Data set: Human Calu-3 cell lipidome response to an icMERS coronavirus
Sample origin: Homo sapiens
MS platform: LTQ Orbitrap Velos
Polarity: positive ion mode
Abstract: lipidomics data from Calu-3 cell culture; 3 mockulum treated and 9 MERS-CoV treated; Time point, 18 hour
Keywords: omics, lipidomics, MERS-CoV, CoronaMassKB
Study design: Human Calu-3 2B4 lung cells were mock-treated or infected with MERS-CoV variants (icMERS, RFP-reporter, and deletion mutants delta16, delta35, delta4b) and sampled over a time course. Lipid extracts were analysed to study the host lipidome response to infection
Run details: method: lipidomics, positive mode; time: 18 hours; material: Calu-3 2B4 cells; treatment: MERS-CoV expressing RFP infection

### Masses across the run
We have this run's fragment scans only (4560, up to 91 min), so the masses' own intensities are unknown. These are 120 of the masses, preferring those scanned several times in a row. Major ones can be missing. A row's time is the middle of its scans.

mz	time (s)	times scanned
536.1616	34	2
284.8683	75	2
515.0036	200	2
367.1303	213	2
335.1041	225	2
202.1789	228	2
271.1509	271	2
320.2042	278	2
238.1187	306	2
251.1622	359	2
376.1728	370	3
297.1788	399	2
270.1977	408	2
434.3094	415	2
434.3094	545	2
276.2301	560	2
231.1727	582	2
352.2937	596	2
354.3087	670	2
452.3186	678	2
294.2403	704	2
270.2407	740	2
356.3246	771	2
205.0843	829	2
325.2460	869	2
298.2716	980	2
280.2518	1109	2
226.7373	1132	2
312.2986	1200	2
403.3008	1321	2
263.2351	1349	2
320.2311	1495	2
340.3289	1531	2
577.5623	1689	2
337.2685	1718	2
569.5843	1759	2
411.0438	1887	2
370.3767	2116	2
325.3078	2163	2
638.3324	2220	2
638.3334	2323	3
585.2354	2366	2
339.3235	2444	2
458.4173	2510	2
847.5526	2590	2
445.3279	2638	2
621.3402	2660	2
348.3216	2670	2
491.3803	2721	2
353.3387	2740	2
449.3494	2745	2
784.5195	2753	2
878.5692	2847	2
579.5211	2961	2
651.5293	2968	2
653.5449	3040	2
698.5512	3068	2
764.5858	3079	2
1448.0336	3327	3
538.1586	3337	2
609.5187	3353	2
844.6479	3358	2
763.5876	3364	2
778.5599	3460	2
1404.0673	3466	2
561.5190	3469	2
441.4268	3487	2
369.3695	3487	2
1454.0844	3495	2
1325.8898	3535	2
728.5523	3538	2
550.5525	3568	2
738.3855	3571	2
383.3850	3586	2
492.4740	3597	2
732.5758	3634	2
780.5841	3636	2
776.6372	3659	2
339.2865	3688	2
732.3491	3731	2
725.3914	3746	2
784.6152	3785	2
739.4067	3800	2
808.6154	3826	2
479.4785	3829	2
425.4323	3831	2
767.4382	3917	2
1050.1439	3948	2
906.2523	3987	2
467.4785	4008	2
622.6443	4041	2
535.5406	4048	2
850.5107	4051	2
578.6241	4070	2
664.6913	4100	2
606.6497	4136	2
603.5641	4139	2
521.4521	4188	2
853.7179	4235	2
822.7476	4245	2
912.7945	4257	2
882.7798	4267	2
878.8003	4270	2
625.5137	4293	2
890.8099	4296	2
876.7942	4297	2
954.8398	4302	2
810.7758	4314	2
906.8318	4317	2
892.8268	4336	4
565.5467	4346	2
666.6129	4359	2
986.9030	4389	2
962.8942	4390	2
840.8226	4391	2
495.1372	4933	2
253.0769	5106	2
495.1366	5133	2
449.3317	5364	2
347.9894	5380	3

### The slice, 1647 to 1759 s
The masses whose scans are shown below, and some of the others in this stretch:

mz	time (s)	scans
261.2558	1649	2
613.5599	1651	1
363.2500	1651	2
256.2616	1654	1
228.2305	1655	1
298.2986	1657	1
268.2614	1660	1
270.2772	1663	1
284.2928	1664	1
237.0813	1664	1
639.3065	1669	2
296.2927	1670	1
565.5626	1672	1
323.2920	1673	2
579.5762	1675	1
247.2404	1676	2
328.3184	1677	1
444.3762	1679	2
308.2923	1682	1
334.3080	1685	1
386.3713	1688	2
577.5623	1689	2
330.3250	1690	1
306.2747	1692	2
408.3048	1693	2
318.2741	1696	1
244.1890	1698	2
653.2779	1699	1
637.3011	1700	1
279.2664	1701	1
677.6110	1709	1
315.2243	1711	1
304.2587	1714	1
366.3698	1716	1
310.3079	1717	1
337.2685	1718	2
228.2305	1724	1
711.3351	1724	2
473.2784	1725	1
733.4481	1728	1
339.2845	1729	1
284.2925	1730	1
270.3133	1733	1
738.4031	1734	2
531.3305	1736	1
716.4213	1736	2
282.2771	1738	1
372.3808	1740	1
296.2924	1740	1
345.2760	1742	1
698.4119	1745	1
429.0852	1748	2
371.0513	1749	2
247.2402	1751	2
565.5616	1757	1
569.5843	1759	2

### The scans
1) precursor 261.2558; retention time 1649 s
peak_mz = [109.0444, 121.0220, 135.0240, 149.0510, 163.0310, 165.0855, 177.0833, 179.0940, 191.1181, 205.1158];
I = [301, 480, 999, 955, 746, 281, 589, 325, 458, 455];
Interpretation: Composition C19H33+; not identified further. A better scan would help confirm this. Some main peaks are unassigned, so the spectrum may be mixed.

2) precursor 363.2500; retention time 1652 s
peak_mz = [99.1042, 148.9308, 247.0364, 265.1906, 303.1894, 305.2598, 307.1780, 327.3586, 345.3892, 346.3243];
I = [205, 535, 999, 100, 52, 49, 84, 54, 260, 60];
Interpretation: Tentative composition C22H35O4+. Some main peaks are unassigned, so the spectrum may be mixed.

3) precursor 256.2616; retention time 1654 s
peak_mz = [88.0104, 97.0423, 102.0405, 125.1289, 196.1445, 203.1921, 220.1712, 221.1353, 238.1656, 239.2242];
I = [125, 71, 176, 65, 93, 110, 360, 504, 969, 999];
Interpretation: Tentative composition C16H34NO+. Some main peaks are unassigned, so the spectrum may be mixed.

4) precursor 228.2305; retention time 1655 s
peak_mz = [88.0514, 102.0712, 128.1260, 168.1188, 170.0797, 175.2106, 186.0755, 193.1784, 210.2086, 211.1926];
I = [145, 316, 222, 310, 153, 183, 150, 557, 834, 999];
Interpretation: Tentative composition C14H30NO+. Some main peaks are unassigned, so the spectrum may be mixed.

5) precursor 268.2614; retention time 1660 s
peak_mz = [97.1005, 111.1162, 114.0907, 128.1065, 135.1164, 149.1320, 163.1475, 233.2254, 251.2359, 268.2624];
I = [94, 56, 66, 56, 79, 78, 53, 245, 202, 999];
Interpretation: Tentatively the lipid FA 17:1 amide (C17H33NO, [M+H]+). Estimated probability 0.64.
Assigned peaks: 268.2624 C17H34NO+ (precursor); 251.2359 C17H31O+ loss of NH3; 233.2254 C17H29+ loss of H2O + NH3; 135.1164 C10H15+; 128.1065 C7H14NO+; 114.0907 C6H12NO+; 111.1162 C8H15+; 97.1005 C7H13+

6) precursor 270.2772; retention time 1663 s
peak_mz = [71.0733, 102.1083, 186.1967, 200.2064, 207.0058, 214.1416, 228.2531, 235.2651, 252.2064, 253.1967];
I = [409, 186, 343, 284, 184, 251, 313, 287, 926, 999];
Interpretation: Tentative composition C17H36NO+.

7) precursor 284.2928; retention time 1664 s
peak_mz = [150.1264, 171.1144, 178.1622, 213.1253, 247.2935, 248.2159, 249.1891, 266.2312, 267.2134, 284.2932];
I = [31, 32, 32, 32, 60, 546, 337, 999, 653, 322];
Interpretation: Tentative composition C18H38NO+. Some main peaks are unassigned, so the spectrum may be mixed.

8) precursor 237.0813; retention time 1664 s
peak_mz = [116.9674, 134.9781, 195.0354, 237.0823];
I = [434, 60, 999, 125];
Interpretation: Likely inorganic or metal-containing ion. Estimated probability 0.93.

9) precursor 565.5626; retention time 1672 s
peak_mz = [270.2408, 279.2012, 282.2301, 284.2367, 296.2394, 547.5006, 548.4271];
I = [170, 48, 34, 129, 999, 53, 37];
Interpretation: Composition C36H73N2O2+; not identified further. A better scan would help confirm this.

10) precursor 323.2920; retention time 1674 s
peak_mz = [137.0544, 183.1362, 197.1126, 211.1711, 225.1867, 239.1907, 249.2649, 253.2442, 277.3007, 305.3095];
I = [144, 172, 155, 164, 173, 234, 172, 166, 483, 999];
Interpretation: Composition C21H39O2+; not identified further. A better scan would help confirm this. Some main peaks are unassigned, so the spectrum may be mixed.

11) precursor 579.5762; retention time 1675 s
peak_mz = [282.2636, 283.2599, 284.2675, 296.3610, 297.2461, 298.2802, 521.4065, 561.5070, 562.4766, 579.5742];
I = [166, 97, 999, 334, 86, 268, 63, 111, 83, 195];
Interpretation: Tentative composition C37H75N2O2+. A better scan would help confirm this. Some main peaks are unassigned, so the spectrum may be mixed.

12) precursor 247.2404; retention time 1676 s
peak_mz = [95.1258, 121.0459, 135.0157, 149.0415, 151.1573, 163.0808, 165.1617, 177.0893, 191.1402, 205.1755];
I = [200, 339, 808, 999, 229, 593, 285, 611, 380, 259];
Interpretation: Composition C18H31+; not identified further. A better scan would help confirm this. Some main peaks are unassigned, so the spectrum may be mixed.

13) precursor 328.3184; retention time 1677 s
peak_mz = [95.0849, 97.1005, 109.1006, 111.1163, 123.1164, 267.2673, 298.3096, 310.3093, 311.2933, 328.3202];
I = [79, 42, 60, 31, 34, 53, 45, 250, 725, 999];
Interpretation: Likely NAE 18:0, CCCCCCCCCCCCCCCCCC(=O)NCCO or a close isomer (C20H41NO2, [M+H]+). Estimated probability 0.70. Class: Organonitrogen compounds.
Assigned peaks: 328.3202 C20H42NO2+ (precursor); 311.2933 C20H39O2+ loss of NH3; 310.3093 C20H40NO+ loss of H2O; 298.3096 C19H40NO+ loss of CH2O; 267.2673 C18H35O+ loss of C2H7NO; 123.1164 C9H15+; 111.1163 C8H15+; 109.1006 C8H13+; 97.1005 C7H13+; 95.0849 C7H11+

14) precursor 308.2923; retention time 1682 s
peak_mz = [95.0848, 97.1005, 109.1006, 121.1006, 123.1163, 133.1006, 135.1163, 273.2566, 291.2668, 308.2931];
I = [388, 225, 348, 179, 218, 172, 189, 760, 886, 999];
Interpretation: Likely the lipid FA 20:2 amide (C20H37NO, [M+H]+). Estimated probability 0.88.
Assigned peaks: 308.2931 C20H38NO+ (precursor); 291.2668 C20H35O+ loss of NH3; 273.2566 C20H33+ loss of H2O + NH3; 135.1163 C10H15+; 133.1006 C10H13+; 123.1163 C9H15+; 121.1006 C9H13+; 109.1006 C8H13+; 97.1005 C7H13+; 95.0848 C7H11+

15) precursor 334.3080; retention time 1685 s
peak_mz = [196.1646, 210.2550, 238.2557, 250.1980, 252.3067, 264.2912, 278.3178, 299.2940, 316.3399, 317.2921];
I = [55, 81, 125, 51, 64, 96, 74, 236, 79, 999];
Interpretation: Tentative composition C22H40NO+. A better scan would help confirm this. Some main peaks are unassigned, so the spectrum may be mixed.

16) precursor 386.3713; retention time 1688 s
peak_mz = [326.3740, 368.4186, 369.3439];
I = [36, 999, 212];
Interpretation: Composition C22H48N3O2+; not identified further. A better scan would help confirm this.

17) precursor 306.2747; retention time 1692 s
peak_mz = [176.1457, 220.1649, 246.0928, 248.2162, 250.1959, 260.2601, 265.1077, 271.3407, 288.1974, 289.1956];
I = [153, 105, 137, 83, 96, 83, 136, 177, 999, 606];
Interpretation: Tentative composition C18H37NNaO+. This ion alone may not settle the call. Some main peaks are unassigned, so the spectrum may be mixed.

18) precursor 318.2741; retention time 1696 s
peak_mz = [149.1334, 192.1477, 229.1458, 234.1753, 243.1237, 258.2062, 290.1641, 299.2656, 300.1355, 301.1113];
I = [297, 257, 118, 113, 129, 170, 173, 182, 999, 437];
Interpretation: Composition C19H37NNaO+; not identified further. This ion alone may not settle the call.

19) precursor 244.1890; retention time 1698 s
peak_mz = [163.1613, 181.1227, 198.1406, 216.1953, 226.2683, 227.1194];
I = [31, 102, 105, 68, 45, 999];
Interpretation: Composition C13H26NO3+; not identified further. A better scan would help confirm this. Some main peaks are unassigned, so the spectrum may be mixed.

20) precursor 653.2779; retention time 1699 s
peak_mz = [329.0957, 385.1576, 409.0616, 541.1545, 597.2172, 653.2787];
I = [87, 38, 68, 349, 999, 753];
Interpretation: Best formula C36H39F3N2O6 as [M+H]+; not identified further.
Assigned peaks: 653.2787 C36H40F3N2O6+ (precursor); 597.2172 C32H32F3N2O6+ loss of C4H8; 541.1545 C28H24F3N2O6+

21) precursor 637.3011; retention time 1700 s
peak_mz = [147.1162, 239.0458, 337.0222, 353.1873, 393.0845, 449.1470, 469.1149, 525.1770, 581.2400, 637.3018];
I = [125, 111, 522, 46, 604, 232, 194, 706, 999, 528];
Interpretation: Tentative composition C33H51O8P2+. Estimated probability 0.58.
Structure candidates for C33H50O8P2 [M+H]+, most likely first: CC(C)(C)c1ccc(OP2(=O)OCC3(CO2)COP(=O)(Oc2ccc(C(C)(C)C)cc2C(C)(C)C)OC3)c(C(C)(C)C)c1: 28%; none of these: 72%
Assigned peaks: 637.3018 C33H51O8P2+ (precursor); 581.2400 C29H43O8P2+ loss of C4H8; 525.1770 C25H35O8P2+; 469.1149 C21H27O8P2+; 449.1470 C19H31O8P2+; 393.0845 C15H23O8P2+; 353.1873 C19H30O4P+; 337.0222 C11H15O8P2+; 239.0458 C11H12O4P+; 147.1162 C11H15+

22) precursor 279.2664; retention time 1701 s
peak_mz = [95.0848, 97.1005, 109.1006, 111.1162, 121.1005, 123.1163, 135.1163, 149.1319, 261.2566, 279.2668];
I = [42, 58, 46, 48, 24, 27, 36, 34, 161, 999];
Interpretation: Tentatively the lipid FA 19:1 (C19H36O2, [M+H-H2O]+). Estimated probability 0.52.
Assigned peaks: 279.2668 C19H35O+ (precursor); 261.2566 C19H33+ loss of H2O; 149.1319 C11H17+; 135.1163 C10H15+; 123.1163 C9H15+; 121.1005 C9H13+; 111.1162 C8H15+; 109.1006 C8H13+; 97.1005 C7H13+; 95.0848 C7H11+

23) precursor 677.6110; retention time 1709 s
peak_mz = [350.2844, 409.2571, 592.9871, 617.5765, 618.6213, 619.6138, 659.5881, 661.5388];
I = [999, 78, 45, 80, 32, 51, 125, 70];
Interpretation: Tentative composition C40H82N2NaO4+. This ion alone may not settle the call.

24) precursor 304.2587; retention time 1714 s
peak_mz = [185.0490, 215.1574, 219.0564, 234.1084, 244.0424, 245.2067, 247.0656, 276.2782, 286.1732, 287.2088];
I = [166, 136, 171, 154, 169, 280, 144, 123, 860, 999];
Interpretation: Composition C18H35NNaO+; not identified further. This ion alone may not settle the call. Some main peaks are unassigned, so the spectrum may be mixed.

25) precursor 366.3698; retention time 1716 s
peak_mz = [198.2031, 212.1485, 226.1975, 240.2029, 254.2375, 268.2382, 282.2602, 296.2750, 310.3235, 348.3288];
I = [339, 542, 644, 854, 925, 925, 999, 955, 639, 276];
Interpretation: Tentative composition C24H48NO+. A better scan would help confirm this. Some main peaks are unassigned, so the spectrum may be mixed.

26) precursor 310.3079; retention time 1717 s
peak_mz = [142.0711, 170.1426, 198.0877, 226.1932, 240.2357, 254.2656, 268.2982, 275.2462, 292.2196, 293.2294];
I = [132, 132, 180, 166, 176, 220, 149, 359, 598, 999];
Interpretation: Tentative composition C20H40NO+. Some main peaks are unassigned, so the spectrum may be mixed.

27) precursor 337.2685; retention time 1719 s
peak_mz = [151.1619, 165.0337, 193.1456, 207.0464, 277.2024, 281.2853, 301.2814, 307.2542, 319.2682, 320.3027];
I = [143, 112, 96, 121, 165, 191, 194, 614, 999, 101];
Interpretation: Tentative composition C19H38NaO3+. This ion alone may not settle the call. Some main peaks are unassigned, so the spectrum may be mixed.

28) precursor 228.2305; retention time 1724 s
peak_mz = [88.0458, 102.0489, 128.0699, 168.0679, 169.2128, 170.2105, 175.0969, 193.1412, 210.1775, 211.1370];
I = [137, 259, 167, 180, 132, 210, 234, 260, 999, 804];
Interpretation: Tentative composition C14H30NO+. Some main peaks are unassigned, so the spectrum may be mixed.

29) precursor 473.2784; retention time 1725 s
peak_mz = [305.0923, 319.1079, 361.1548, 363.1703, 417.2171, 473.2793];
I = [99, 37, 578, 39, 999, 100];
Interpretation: C28H42O4P+; most likely C28H41O4P as [M+H]+. No structure assigned. Estimated probability 0.92.
Structure candidates for C28H41O4P [M+H]+, most likely first: CC(C)(C)c1cc2c(c(C(C)(C)C)c1)OP(=O)(O)Oc1c-2cc(C(C)(C)C)cc1C(C)(C)C: 49%; CCCc1cc2c(c(C(C)(C)C)c1)OP(=O)(O)Oc1c(cc(CCC)cc1C(C)(C)C)CC2: 3%; none of these: 48%
Assigned peaks: 473.2793 C28H42O4P+ (precursor); 417.2171 C24H34O4P+ loss of C4H8; 361.1548 C20H26O4P+; 305.0923 C16H18O4P+

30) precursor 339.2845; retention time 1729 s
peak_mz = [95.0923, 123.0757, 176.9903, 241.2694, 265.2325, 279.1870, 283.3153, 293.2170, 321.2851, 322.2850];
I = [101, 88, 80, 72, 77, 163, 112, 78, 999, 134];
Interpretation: Tentative composition C19H40NaO3+. This ion alone may not settle the call.

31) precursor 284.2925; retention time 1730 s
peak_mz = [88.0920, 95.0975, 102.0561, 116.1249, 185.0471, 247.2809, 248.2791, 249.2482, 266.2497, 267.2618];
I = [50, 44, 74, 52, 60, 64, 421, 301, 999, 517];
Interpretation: Tentative composition C18H38NO+.

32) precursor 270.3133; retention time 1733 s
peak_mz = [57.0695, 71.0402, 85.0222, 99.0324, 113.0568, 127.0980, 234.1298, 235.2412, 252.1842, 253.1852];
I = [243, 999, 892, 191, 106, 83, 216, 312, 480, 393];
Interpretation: Tentative composition C18H40N+. Some main peaks are unassigned, so the spectrum may be mixed.

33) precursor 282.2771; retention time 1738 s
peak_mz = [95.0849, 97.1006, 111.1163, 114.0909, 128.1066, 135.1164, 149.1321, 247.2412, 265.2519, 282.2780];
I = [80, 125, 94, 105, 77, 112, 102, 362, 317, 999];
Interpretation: Tentatively the lipid FA 18:1 amide (C18H35NO, [M+H]+). Estimated probability 0.61.
Assigned peaks: 282.2780 C18H36NO+ (precursor); 265.2519 C18H33O+ loss of NH3; 247.2412 C18H31+ loss of H2O + NH3; 149.1321 C11H17+; 135.1164 C10H15+; 128.1066 C7H14NO+; 114.0909 C6H12NO+; 111.1163 C8H15+; 97.1006 C7H13+; 95.0849 C7H11+

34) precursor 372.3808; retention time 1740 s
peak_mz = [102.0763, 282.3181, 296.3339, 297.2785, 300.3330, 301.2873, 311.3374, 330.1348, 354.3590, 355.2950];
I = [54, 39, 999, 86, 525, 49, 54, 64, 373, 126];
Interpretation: Composition C23H50NO2+; not identified further. A better scan would help confirm this.

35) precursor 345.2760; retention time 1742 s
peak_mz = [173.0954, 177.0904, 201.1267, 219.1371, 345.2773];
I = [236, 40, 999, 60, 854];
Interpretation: Composition C23H37O2+; not identified further. Estimated probability 0.97.
Assigned peaks: 345.2773 C23H37O2+ (precursor); 219.1371 C14H19O2+; 201.1267 C14H17O+; 173.0954 C12H13O+

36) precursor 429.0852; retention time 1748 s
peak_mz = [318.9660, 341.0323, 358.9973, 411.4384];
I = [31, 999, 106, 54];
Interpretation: Likely siloxane background ion. A better scan would help confirm this. Estimated probability 0.93.

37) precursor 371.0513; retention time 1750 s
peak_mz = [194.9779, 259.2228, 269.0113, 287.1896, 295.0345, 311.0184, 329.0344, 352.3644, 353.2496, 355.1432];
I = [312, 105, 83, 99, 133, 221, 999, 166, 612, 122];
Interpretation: Likely metal adduct ion. A better scan would help confirm this. Estimated probability 0.76.

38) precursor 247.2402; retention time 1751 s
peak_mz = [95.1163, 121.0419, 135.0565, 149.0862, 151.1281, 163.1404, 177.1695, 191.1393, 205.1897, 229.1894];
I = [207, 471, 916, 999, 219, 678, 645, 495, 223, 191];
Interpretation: Composition C18H31+; not identified further. A better scan would help confirm this. Some main peaks are unassigned, so the spectrum may be mixed.

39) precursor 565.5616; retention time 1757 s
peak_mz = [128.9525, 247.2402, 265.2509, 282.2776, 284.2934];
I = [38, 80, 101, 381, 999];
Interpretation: Composition C36H73N2O2+; not identified further. Estimated probability 0.97.
Assigned peaks: 284.2934 C18H38NO+; 282.2776 C18H36NO+; 265.2509 C18H33O+; 247.2402 C18H31+

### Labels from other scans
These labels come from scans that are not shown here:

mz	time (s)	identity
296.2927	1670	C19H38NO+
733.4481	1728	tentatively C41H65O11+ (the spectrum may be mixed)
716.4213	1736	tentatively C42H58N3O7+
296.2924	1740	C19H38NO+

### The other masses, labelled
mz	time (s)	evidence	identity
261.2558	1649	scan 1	probably C19H33+ (the spectrum may be mixed)
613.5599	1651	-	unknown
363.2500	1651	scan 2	tentatively C22H35O4+ (the spectrum may be mixed)
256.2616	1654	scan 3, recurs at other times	tentatively C16H34NO+ (the spectrum may be mixed) (perhaps background, or a peak's tail)
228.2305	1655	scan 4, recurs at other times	tentatively C14H30NO+ (the spectrum may be mixed) (perhaps background, or a peak's tail)
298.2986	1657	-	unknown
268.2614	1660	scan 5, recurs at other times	tentatively FA 17:1 amide, C17H33NO [M+H]+, usually a lab contaminant (perhaps background, or a peak's tail)
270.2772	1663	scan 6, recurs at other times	tentatively C17H36NO+ (perhaps background, or a peak's tail)
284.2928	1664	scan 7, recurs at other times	tentatively C18H38NO+ (the spectrum may be mixed) (perhaps background, or a peak's tail)
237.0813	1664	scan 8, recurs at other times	probably an inorganic or metal-containing ion (perhaps background, or a peak's tail)
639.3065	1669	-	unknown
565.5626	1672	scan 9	probably C36H73N2O2+
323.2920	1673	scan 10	probably C21H39O2+ (the spectrum may be mixed)
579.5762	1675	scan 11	tentatively C37H75N2O2+ (the spectrum may be mixed)
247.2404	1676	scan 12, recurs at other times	probably C18H31+ (the spectrum may be mixed) (perhaps background, or a peak's tail)
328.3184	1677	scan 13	likely NAE 18:0 or an isomer, C20H41NO2 [M+H]+
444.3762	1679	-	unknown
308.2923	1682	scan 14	likely FA 20:2 amide, C20H37NO [M+H]+
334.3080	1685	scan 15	tentatively C22H40NO+ (the spectrum may be mixed)
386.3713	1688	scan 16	probably C22H48N3O2+
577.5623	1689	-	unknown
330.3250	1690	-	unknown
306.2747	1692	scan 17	tentatively C18H37NNaO+ (the spectrum may be mixed)
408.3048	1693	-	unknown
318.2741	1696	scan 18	probably C19H37NNaO+
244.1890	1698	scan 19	probably C13H26NO3+ (the spectrum may be mixed)
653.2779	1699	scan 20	probably C36H39F3N2O6 [M+H]+
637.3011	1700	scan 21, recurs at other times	tentatively C33H51O8P2+ (perhaps background, or a peak's tail)
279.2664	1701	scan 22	tentatively FA 19:1, C19H36O2 [M+H-H2O]+
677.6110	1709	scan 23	tentatively C40H82N2NaO4+
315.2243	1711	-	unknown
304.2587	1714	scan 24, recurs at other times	probably C18H35NNaO+ (the spectrum may be mixed) (perhaps background, or a peak's tail)
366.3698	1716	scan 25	tentatively C24H48NO+ (the spectrum may be mixed)
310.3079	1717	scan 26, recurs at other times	tentatively C20H40NO+ (the spectrum may be mixed) (perhaps background, or a peak's tail)
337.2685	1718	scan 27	tentatively C19H38NaO3+ (the spectrum may be mixed)
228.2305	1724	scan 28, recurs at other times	tentatively C14H30NO+ (the spectrum may be mixed) (perhaps background, or a peak's tail)
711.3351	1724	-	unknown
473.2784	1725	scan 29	probably C28H41O4P [M+H]+
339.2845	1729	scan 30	tentatively C19H40NaO3+
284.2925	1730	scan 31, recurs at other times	tentatively C18H38NO+ (perhaps background, or a peak's tail)
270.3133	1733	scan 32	tentatively C18H40N+ (the spectrum may be mixed)
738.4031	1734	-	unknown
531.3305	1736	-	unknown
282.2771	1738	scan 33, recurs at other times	tentatively FA 18:1 amide, C18H35NO [M+H]+, usually a lab contaminant (perhaps background, or a peak's tail)
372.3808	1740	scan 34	probably C23H50NO2+
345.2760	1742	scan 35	C23H37O2+
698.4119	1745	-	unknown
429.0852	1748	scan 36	probably a siloxane background ion
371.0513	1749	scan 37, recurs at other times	probably a metal adduct ion (perhaps background, or a peak's tail)
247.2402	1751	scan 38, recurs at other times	probably C18H31+ (the spectrum may be mixed) (perhaps background, or a peak's tail)
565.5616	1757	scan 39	C36H73N2O2+
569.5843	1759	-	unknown